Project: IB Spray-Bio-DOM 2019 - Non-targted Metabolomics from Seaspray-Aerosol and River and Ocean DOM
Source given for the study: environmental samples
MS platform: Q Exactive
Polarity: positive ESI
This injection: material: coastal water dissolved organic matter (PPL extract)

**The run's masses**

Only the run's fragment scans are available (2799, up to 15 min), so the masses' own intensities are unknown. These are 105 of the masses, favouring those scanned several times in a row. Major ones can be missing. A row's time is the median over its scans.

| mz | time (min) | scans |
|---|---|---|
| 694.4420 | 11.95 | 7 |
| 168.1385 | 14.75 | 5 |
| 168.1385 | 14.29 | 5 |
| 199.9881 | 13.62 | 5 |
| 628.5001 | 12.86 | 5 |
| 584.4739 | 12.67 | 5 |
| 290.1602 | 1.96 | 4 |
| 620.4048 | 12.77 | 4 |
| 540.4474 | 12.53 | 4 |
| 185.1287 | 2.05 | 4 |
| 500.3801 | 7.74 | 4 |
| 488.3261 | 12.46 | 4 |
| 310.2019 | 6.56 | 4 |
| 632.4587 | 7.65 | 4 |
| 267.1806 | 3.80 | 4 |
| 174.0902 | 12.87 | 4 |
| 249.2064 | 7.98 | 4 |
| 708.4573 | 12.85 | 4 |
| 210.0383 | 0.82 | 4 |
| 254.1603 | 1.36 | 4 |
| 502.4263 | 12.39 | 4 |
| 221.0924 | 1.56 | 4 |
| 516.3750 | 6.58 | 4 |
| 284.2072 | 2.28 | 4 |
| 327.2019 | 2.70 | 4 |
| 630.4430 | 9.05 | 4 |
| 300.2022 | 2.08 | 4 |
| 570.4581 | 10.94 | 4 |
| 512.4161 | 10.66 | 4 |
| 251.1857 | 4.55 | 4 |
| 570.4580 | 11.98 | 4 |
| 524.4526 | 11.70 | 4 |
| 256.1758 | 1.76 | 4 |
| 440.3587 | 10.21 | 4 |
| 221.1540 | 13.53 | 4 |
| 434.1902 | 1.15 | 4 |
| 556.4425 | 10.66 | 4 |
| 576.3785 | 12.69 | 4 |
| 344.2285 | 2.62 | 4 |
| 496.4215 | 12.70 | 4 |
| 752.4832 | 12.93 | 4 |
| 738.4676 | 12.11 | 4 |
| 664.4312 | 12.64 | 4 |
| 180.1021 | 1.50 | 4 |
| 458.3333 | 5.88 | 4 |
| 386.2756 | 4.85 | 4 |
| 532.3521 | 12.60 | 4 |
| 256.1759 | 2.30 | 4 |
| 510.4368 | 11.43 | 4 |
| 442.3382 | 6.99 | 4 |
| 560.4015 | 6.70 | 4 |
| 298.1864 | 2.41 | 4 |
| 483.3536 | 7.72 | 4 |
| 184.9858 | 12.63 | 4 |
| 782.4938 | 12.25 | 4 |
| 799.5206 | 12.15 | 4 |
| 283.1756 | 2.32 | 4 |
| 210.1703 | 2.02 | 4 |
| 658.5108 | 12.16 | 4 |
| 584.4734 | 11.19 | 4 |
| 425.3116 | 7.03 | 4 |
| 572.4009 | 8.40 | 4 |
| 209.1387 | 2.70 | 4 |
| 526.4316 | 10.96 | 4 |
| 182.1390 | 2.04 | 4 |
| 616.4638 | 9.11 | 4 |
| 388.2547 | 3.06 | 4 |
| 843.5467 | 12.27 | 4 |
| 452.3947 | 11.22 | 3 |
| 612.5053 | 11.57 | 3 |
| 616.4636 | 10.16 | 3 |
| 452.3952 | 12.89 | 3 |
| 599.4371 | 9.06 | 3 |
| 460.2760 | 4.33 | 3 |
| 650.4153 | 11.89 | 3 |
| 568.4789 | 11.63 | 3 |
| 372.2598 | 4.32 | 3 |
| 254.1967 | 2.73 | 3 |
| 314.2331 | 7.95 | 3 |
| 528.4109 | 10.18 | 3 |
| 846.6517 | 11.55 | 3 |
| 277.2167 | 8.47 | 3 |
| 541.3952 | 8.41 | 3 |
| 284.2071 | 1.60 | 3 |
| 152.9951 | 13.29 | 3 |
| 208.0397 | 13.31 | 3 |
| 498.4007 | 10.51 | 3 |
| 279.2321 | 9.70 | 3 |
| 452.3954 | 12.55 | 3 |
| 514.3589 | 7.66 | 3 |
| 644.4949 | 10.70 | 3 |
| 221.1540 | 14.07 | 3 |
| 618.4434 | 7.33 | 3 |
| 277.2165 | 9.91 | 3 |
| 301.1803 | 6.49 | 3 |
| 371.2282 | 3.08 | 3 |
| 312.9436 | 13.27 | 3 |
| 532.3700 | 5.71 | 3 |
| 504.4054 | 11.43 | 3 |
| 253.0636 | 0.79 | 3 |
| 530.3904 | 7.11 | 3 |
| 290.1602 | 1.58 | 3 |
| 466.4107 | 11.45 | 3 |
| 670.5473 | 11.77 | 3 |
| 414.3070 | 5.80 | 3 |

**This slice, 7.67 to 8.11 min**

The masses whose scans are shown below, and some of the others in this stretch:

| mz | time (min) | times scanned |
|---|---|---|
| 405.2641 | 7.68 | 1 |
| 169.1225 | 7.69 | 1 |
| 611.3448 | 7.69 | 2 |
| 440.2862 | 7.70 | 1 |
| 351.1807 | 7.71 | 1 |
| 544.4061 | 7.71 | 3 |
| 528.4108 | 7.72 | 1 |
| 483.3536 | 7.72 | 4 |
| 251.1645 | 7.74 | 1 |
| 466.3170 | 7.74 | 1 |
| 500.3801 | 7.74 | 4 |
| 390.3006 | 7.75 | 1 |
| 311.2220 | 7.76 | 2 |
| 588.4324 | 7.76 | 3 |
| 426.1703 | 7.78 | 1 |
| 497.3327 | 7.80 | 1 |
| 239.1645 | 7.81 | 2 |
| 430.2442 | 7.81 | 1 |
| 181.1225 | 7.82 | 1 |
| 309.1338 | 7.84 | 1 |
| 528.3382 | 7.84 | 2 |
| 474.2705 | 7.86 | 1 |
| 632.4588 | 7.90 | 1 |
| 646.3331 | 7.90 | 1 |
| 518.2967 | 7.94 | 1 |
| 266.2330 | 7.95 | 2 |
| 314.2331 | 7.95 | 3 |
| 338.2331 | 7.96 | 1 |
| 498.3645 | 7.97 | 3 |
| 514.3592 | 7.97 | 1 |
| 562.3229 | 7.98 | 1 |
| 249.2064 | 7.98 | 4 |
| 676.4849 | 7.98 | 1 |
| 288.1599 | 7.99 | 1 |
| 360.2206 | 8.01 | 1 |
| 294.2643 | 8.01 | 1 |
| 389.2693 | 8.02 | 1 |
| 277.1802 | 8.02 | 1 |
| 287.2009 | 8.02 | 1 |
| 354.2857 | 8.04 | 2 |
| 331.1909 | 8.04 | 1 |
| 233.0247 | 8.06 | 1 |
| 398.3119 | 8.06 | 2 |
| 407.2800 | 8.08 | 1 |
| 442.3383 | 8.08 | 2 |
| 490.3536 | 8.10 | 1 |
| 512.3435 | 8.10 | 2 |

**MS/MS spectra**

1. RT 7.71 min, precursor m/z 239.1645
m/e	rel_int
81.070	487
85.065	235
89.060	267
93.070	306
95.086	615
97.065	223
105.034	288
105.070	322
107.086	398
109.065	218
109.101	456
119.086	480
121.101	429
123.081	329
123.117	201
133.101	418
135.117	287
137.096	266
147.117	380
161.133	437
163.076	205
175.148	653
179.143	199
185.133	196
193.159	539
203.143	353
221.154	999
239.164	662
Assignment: Composition C14H23O3+; not identified further.
Annotated peaks: 81.070 = C6H9+; 85.065 = C5H9O+; 93.070 = C7H9+; 95.086 = C7H11+; 97.065 = C6H9O+; 105.034 = C7H5O+; 105.070 = C8H9+; 107.086 = C8H11+; 109.065 = C7H9O+; 109.101 = C8H13+; 119.086 = C9H11+; 121.101 = C9H13+; 123.081 = C8H11O+; 123.117 = C9H15+; 135.117 = C10H15+; 137.096 = C9H13O+; 147.117 = C11H15+; 161.133 = C12H17+; 175.148 = C13H19+; 179.143 = C12H19O+; 185.133 = C14H17+; 193.159 = C13H21O+; 203.143 = C14H19O+; 221.154 = C14H21O2+; 239.164 = C14H23O3+ precursor

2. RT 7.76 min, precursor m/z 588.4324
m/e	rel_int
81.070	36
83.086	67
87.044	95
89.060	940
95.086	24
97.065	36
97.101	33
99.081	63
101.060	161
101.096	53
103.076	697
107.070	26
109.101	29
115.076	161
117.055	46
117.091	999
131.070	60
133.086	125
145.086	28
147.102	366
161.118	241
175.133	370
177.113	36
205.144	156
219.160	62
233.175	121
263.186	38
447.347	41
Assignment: Likely formula C28H58O11 ([M+NH4]+, ion C28H62NO11+).
Annotated peaks: 83.086 = C6H11+; 87.044 = C4H7O2+; 89.060 = C4H9O2+; 99.081 = C6H11O+; 101.060 = C5H9O2+; 101.096 = C6H13O+; 103.076 = C5H11O2+; 115.076 = C6H11O2+; 117.055 = C5H9O3+; 117.091 = C6H13O2+; 131.070 = C6H11O3+; 147.102 = C7H15O3+; 161.118 = C8H17O3+; 175.133 = C9H19O3+; 205.144 = C10H21O4+; 219.160 = C11H23O4+; 233.175 = C12H25O4+

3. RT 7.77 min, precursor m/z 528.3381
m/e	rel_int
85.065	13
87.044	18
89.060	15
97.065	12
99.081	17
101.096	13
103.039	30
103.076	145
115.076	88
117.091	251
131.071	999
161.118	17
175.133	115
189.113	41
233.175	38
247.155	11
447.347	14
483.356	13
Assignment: Likely formula C24H46O11 ([M+NH4]+, ion C24H50NO11+).
Annotated peaks: 103.076 = C5H11O2+; 115.076 = C6H11O2+; 117.091 = C6H13O2+; 131.071 = C6H11O3+; 175.133 = C9H19O3+; 189.113 = C9H17O4+

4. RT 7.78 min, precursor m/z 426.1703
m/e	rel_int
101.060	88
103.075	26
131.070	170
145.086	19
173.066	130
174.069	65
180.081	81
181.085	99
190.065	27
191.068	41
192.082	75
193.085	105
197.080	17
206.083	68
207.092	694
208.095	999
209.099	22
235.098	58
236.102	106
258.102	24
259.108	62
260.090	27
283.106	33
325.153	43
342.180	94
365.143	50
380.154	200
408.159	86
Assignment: Low-mass fragments fit 131.070 C6H11O3+, 101.060 C5H9O2+.

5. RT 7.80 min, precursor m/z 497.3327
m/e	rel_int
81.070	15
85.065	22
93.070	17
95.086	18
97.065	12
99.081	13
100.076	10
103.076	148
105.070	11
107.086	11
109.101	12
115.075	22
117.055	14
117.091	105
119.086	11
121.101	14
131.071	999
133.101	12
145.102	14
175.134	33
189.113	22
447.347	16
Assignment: Best ion formula, uncertain: C24H49O10+.
Annotated peaks: 103.076 = C5H11O2+; 117.091 = C6H13O2+; 131.071 = C6H11O3+

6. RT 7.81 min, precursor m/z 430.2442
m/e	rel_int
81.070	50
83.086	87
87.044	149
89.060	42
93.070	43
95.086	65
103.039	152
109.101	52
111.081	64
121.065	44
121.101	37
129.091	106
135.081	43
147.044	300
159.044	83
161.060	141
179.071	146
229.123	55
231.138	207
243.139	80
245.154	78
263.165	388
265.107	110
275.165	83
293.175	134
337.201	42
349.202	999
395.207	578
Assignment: Likely formula C21H32O8 ([M+NH4]+, ion C21H36NO8+).
Annotated peaks: 81.070 = C6H9+; 83.086 = C6H11+; 87.044 = C4H7O2+; 89.060 = C4H9O2+; 93.070 = C7H9+; 95.086 = C7H11+; 103.039 = C4H7O3+; 109.101 = C8H13+; 111.081 = C7H11O+; 121.065 = C8H9O+; 129.091 = C7H13O2+; 135.081 = C9H11O+; 147.044 = C9H7O2+; 159.044 = C10H7O2+; 161.060 = C10H9O2+; 179.071 = C10H11O3+; 229.123 = C15H17O2+; 231.138 = C15H19O2+; 263.165 = C16H23O3+; 293.175 = C17H25O4+; 337.201 = C19H29O5+; 349.202 = C20H29O5+; 395.207 = C21H31O7+

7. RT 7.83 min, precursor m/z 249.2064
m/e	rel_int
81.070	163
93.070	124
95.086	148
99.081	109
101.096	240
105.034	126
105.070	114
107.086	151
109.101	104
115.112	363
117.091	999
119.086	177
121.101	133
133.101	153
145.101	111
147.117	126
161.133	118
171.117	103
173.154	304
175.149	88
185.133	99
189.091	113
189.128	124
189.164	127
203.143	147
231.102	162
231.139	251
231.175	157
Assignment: Likely formula C13H28O4 ([M+H]+, ion C13H29O4+). Likely class: Organooxygen compounds.
Annotated peaks: 81.070 = C6H9+; 93.070 = C7H9+; 95.086 = C7H11+; 99.081 = C6H11O+; 101.096 = C6H13O+; 105.070 = C8H9+; 107.086 = C8H11+; 109.101 = C8H13+; 115.112 = C7H15O+; 117.091 = C6H13O2+; 119.086 = C9H11+; 121.101 = C9H13+; 147.117 = C11H15+; 161.133 = C12H17+; 173.154 = C10H21O2+

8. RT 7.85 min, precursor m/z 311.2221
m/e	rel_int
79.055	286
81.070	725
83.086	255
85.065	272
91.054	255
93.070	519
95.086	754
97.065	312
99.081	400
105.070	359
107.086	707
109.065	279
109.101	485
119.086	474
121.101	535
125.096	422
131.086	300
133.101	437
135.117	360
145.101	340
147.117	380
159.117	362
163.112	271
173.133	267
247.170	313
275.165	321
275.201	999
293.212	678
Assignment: Composition C18H31O4+; not identified further.
Annotated peaks: 79.055 = C6H7+; 81.070 = C6H9+; 83.086 = C6H11+; 85.065 = C5H9O+; 91.054 = C7H7+; 93.070 = C7H9+; 95.086 = C7H11+; 97.065 = C6H9O+; 99.081 = C6H11O+; 105.070 = C8H9+; 107.086 = C8H11+; 109.065 = C7H9O+; 109.101 = C8H13+; 119.086 = C9H11+; 121.101 = C9H13+; 125.096 = C8H13O+; 131.086 = C10H11+; 135.117 = C10H15+; 145.101 = C11H13+; 147.117 = C11H15+; 159.117 = C12H15+; 163.112 = C11H15O+; 247.170 = C16H23O2+; 275.201 = C18H27O2+; 293.212 = C18H29O3+

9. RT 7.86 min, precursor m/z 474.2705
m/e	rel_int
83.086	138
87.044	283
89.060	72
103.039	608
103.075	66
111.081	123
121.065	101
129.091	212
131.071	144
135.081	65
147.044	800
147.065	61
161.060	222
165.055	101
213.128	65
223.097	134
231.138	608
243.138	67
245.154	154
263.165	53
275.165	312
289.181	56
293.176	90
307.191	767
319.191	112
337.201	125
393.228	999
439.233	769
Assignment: Likely formula C23H36O9 ([M+NH4]+, ion C23H40NO9+).
Annotated peaks: 83.086 = C6H11+; 87.044 = C4H7O2+; 89.060 = C4H9O2+; 103.039 = C4H7O3+; 103.075 = C5H11O2+; 111.081 = C7H11O+; 121.065 = C8H9O+; 129.091 = C7H13O2+; 131.071 = C6H11O3+; 135.081 = C9H11O+; 147.044 = C9H7O2+; 147.065 = C6H11O4+; 161.060 = C10H9O2+; 165.055 = C9H9O3+; 213.128 = C15H17O+; 223.097 = C12H15O4+; 231.138 = C15H19O2+; 243.138 = C16H19O2+; 245.154 = C16H21O2+; 263.165 = C16H23O3+; 293.176 = C17H25O4+; 307.191 = C18H27O4+; 337.201 = C19H29O5+; 393.228 = C22H33O6+; 439.233 = C23H35O8+

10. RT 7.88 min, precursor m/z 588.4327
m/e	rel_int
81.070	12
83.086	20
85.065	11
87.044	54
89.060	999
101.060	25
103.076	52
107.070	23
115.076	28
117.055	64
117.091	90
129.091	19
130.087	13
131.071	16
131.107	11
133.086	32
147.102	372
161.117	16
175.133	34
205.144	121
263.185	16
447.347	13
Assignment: Likely formula C28H58O11 ([M+NH4]+, ion C28H62NO11+).
Annotated peaks: 87.044 = C4H7O2+; 89.060 = C4H9O2+; 103.076 = C5H11O2+; 117.055 = C5H9O3+; 117.091 = C6H13O2+; 147.102 = C7H15O3+; 205.144 = C10H21O4+
Ranked candidates for C28H58O11 [M+NH4]+: CC(CO)OCC(C)OCC(C)OCC(C)OCC(C)OCC(C)OCC(C)OCC(C)OCCOCCO (in silico): 19%; CC(O)COC(C)COC(C)COC(C)COC(C)COC(C)COC(C)COC(C)COCCOCCO (in silico): 3%; something else: 78%

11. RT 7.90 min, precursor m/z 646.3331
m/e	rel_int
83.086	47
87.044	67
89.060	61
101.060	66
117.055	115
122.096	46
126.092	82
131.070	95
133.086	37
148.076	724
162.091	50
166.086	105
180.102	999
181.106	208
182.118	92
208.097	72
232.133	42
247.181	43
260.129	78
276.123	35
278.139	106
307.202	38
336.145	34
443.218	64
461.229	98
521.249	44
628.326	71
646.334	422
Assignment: Low-mass fragments fit 166.086 C9H12NO2+, 131.070 C6H11O3+, 126.092 C7H12NO+, 117.055 C5H9O3+, 101.060 C5H9O2+, 89.060 C4H9O2+, 87.044 C4H7O2+. Tentative formulas, best first: C33H48N3O10+, score 0.09.

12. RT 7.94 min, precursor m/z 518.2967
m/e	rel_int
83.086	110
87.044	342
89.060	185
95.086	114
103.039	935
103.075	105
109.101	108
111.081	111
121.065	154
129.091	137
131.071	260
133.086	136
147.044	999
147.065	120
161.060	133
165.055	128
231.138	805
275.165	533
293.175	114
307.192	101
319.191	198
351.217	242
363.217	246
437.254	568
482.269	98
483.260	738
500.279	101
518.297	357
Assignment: Likely formula C25H40O10 ([M+NH4]+, ion C25H44NO10+).
Annotated peaks: 83.086 = C6H11+; 87.044 = C4H7O2+; 89.060 = C4H9O2+; 95.086 = C7H11+; 103.039 = C4H7O3+; 103.075 = C5H11O2+; 109.101 = C8H13+; 111.081 = C7H11O+; 121.065 = C8H9O+; 129.091 = C7H13O2+; 131.071 = C6H11O3+; 147.044 = C9H7O2+; 147.065 = C6H11O4+; 161.060 = C10H9O2+; 165.055 = C9H9O3+; 231.138 = C15H19O2+; 275.165 = C17H23O3+; 293.175 = C17H25O4+; 307.192 = C18H27O4+; 351.217 = C20H31O5+; 437.254 = C24H37O7+; 483.260 = C25H39O9+; 518.297 = C25H44NO10+ precursor

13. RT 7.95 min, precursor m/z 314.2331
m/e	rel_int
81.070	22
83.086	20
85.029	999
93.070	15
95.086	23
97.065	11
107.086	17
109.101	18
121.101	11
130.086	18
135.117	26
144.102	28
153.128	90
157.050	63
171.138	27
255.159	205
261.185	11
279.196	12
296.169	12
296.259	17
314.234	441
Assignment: Level 3: CAR 10:1 | C17H31NO4 | [M+H]+.
Annotated peaks: 85.029 = C4H5O2+; 153.128 = C10H17O+; 157.050 = C7H9O4+; 255.159 = C14H23O4+; 314.234 = C17H32NO4+ precursor

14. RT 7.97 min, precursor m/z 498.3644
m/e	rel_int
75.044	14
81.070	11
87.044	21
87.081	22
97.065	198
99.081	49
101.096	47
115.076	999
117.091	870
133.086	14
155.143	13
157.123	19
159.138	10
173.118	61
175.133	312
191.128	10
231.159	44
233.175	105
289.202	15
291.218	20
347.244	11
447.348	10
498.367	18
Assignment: Likely formula C24H48O9 ([M+NH4]+, ion C24H52NO9+).
Annotated peaks: 97.065 = C6H9O+; 99.081 = C6H11O+; 101.096 = C6H13O+; 115.076 = C6H11O2+; 117.091 = C6H13O2+; 173.118 = C9H17O3+; 175.133 = C9H19O3+; 231.159 = C12H23O4+; 233.175 = C12H25O4+; 498.367 = C24H52NO9+ precursor

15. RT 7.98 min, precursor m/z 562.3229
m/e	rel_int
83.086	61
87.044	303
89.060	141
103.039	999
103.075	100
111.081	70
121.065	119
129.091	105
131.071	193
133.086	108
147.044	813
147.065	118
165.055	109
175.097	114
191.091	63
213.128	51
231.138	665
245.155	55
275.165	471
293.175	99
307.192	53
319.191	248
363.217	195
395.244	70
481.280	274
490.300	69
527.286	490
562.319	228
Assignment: Likely formula C27H44O11 ([M+NH4]+, ion C27H48NO11+).
Annotated peaks: 83.086 = C6H11+; 87.044 = C4H7O2+; 89.060 = C4H9O2+; 103.039 = C4H7O3+; 103.075 = C5H11O2+; 111.081 = C7H11O+; 121.065 = C8H9O+; 129.091 = C7H13O2+; 131.071 = C6H11O3+; 147.044 = C9H7O2+; 147.065 = C6H11O4+; 165.055 = C9H9O3+; 175.097 = C8H15O4+; 191.091 = C8H15O5+; 213.128 = C15H17O+; 231.138 = C15H19O2+; 275.165 = C17H23O3+; 293.175 = C17H25O4+; 395.244 = C22H35O6+; 481.280 = C26H41O8+; 527.286 = C27H43O10+; 562.319 = C27H48NO11+ precursor

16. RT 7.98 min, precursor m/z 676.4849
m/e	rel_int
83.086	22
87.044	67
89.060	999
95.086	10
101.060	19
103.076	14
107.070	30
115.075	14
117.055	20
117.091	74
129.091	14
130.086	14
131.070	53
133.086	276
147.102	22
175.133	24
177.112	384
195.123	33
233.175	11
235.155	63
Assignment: [M+NH4]+ of C32H66O13; best candidate, uncertain: CCCCCCCCOCCOCCOCCOCCOCCOCCOCCOCCOCCOCCOCCOCCO. Likely class: Organooxygen compounds.
Annotated peaks: 87.044 = C4H7O2+; 89.060 = C4H9O2+; 117.091 = C6H13O2+; 131.070 = C6H11O3+; 177.112 = C8H17O4+; 235.155 = C11H23O5+
Ranked candidates for C32H66O13 [M+NH4]+: CCCCCCCCOCCOCCOCCOCCOCCOCCOCCOCCOCCOCCOCCOCCO: 69%; something else: 31%

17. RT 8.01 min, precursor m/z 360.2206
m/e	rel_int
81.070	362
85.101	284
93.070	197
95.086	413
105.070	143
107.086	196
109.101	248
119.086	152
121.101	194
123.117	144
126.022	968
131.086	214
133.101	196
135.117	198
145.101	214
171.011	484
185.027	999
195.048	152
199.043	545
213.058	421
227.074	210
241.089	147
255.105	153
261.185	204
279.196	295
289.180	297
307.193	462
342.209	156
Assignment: Tentatively the lipid FA 16:2 amide of taurine (C18H33NO4S, [M+H]+).
Annotated peaks: 81.070 = C6H9+; 85.101 = C6H13+; 93.070 = C7H9+; 95.086 = C7H11+; 105.070 = C8H9+; 107.086 = C8H11+; 109.101 = C8H13+; 119.086 = C9H11+; 121.101 = C9H13+; 123.117 = C9H15+; 126.022 = C2H8NO3S+; 131.086 = C10H11+; 135.117 = C10H15+; 145.101 = C11H13+; 171.011 = C7H7O3S+; 185.027 = C8H9O3S+; 195.048 = C10H11O2S+; 261.185 = C17H25O2+; 279.196 = C17H27O3+

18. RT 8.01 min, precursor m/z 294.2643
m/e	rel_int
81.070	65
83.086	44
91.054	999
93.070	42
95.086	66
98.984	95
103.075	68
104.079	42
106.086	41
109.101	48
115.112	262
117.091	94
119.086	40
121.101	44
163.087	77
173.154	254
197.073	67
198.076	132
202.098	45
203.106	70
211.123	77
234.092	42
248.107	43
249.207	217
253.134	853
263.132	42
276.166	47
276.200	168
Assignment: Likely formula C15H32O4 ([M+NH4]+, ion C15H36NO4+). This scan alone may not settle the call.
Annotated peaks: 81.070 = C6H9+; 83.086 = C6H11+; 91.054 = C7H7+; 93.070 = C7H9+; 95.086 = C7H11+; 103.075 = C5H11O2+; 109.101 = C8H13+; 115.112 = C7H15O+; 117.091 = C6H13O2+; 119.086 = C9H11+; 121.101 = C9H13+; 249.207 = C13H29O4+

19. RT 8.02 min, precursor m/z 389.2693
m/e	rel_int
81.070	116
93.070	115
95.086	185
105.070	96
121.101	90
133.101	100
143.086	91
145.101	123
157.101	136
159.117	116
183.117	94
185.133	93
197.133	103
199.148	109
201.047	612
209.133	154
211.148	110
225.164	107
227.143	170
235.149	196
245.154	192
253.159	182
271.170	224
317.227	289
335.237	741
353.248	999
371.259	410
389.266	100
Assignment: Likely formula C24H40O6 ([M+H-2H2O]+, ion C24H37O4+).
Annotated peaks: 81.070 = C6H9+; 93.070 = C7H9+; 95.086 = C7H11+; 105.070 = C8H9+; 121.101 = C9H13+; 143.086 = C11H11+; 145.101 = C11H13+; 157.101 = C12H13+; 159.117 = C12H15+; 183.117 = C14H15+; 185.133 = C14H17+; 197.133 = C15H17+; 199.148 = C15H19+; 209.133 = C16H17+; 211.148 = C16H19+; 225.164 = C17H21+; 227.143 = C16H19O+; 245.154 = C16H21O2+; 271.170 = C18H23O2+; 317.227 = C24H29+; 335.237 = C24H31O+; 353.248 = C24H33O2+; 371.259 = C24H35O3+; 389.266 = C24H37O4+ precursor
Ranked candidates: 3beta,7alpha,12alpha-Trihydroxychol-5-en-24-oic Acid, CC(CCC(=O)O)C1CCC2C3C(O)C=C4CC(O)CCC4(C)C3CC(O)C12C as [M+H-H2O]+: 11%; CC(CCC(=O)O)C1CCC2C3C(O)C(O)C4CC(O)CCC4(C)C3CC(O)C12C as [M+H-2H2O]+: 5%; CC(CCC(=O)O)C1CCC2C3C(=O)C(O)C4CC(O)CCC4(C)C3CCC12C as [M+H-H2O]+: 4%; something else: 80%

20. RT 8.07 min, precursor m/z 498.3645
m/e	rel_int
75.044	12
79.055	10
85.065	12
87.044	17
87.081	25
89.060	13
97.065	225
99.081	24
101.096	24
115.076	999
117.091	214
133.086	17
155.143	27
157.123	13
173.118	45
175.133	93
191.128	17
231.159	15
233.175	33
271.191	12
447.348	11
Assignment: Likely formula C24H48O9 ([M+NH4]+, ion C24H52NO9+).
Annotated peaks: 97.065 = C6H9O+; 115.076 = C6H11O2+; 117.091 = C6H13O2+; 173.118 = C9H17O3+; 175.133 = C9H19O3+

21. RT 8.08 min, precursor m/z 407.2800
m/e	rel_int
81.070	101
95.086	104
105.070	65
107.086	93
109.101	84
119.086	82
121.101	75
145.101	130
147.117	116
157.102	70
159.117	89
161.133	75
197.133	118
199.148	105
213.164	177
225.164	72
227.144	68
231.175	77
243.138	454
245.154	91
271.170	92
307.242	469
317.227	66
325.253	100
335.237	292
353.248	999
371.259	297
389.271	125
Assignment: Comes out with scan 19, and the two masses fit one molecule, C24H40O6, as [M+H-2H2O]+ there and [M+H-H2O]+ here. Going by this scan only: 3-alpha-7-beta-12-keto, C24H38O5, [M+H]+, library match (level 2). SMILES CC(CCC(=O)O)C1CCC2C3C(O)CC4CC(O)CCC4(C)C3CC(=O)C12C.
Annotated peaks: 81.070 = C6H9+; 95.086 = C7H11+; 105.070 = C8H9+; 107.086 = C8H11+; 109.101 = C8H13+; 119.086 = C9H11+; 121.101 = C9H13+; 145.101 = C11H13+; 147.117 = C11H15+; 157.102 = C12H13+; 159.117 = C12H15+; 161.133 = C12H17+; 197.133 = C15H17+; 199.148 = C15H19+; 213.164 = C16H21+; 231.175 = C16H23O+; 245.154 = C16H21O2+; 307.242 = C23H31+; 317.227 = C24H29+; 325.253 = C23H33O+; 335.237 = C24H31O+; 353.248 = C24H33O2+; 371.259 = C24H35O3+

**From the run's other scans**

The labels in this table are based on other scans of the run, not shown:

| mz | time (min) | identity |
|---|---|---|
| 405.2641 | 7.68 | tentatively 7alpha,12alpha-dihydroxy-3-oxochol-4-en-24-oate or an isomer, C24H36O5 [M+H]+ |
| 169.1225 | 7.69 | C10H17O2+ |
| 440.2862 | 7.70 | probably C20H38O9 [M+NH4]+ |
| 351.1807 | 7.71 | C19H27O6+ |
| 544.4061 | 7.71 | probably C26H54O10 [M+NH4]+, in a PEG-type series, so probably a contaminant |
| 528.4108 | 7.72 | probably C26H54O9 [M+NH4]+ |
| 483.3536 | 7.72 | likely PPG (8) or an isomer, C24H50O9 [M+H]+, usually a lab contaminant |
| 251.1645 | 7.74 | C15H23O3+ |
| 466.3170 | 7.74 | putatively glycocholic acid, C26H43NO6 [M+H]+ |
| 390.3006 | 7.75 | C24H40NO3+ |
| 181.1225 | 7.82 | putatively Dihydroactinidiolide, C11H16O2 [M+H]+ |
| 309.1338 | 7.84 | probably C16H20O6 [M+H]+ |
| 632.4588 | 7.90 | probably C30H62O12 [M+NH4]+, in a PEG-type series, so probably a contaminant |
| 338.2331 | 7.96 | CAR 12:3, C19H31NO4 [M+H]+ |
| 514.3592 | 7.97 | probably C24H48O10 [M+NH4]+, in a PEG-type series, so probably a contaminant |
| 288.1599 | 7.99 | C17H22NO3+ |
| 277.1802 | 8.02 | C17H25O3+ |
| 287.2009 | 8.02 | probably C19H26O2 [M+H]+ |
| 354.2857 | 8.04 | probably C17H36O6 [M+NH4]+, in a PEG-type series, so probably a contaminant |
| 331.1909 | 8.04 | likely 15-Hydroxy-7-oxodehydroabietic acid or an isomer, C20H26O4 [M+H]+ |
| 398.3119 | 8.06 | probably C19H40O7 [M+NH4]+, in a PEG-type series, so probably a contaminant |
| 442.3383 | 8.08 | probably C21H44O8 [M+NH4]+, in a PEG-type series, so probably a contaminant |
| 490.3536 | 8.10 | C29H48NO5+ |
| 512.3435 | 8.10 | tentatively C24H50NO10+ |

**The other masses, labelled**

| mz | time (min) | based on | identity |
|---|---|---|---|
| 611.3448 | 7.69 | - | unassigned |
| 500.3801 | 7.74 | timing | probably [M+NH4]+ of the molecule that gives 483.3536 (likely PPG (8) or an isomer), usually a lab contaminant |
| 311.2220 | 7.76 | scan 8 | C18H31O4+ |
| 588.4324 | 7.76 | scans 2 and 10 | probably C28H58O11 [M+NH4]+, in a PEG-type series, so probably a contaminant |
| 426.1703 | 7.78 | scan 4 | unassigned |
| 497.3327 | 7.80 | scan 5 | tentatively C24H49O10+ |
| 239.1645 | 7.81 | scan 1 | C14H23O3+ |
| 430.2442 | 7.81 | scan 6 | probably C21H32O8 [M+NH4]+ |
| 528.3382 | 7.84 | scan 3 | probably C24H46O11 [M+NH4]+ |
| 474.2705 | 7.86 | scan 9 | probably C23H36O9 [M+NH4]+ |
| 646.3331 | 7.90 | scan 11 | unassigned |
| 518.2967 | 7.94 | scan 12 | probably C25H40O10 [M+NH4]+ |
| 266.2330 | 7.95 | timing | probably [M+NH4]+ of the molecule that gives 249.2064 (C13H28O4) |
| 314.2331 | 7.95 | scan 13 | CAR 10:1, C17H31NO4 [M+H]+ |
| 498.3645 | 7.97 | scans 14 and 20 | probably C24H48O9 [M+NH4]+ |
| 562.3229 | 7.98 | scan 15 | probably C27H44O11 [M+NH4]+ |
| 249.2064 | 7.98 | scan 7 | probably C13H28O4 [M+H]+ |
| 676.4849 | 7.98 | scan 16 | tentatively CCCCCCCCOCCOCCOCCOCCOCCOCCOCCOCCOCCOCCOCCOCCO, C32H66O13 [M+NH4]+, usually a lab contaminant |
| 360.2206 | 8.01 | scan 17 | tentatively FA 16:2 amide of taurine, C18H33NO4S [M+H]+ |
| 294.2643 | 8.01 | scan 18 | probably C15H32O4 [M+NH4]+ |
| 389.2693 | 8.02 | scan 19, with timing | probably [M+H-H2O]+ of the molecule that gives 407.2800 (putatively 3-alpha-7-beta-12-keto) |
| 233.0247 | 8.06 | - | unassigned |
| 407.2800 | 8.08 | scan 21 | putatively 3-alpha-7-beta-12-keto, C24H38O5 [M+H]+ |

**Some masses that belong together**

- At 7.72 min, 2 masses probably come from one molecule, likely PPG (8) or an isomer (C24H50O9), usually a lab contaminant: 483.3536 [M+H]+ and 500.3801 [M+NH4]+.
- At 7.98 min, 2 masses probably come from one molecule, C13H28O4: 249.2064 [M+H]+ and 266.2330 [M+NH4]+.
- At 8.08 min, 2 masses probably come from one molecule, putatively 3-alpha-7-beta-12-keto (C24H38O5): 407.2800 [M+H]+ and 389.2693 [M+H-H2O]+.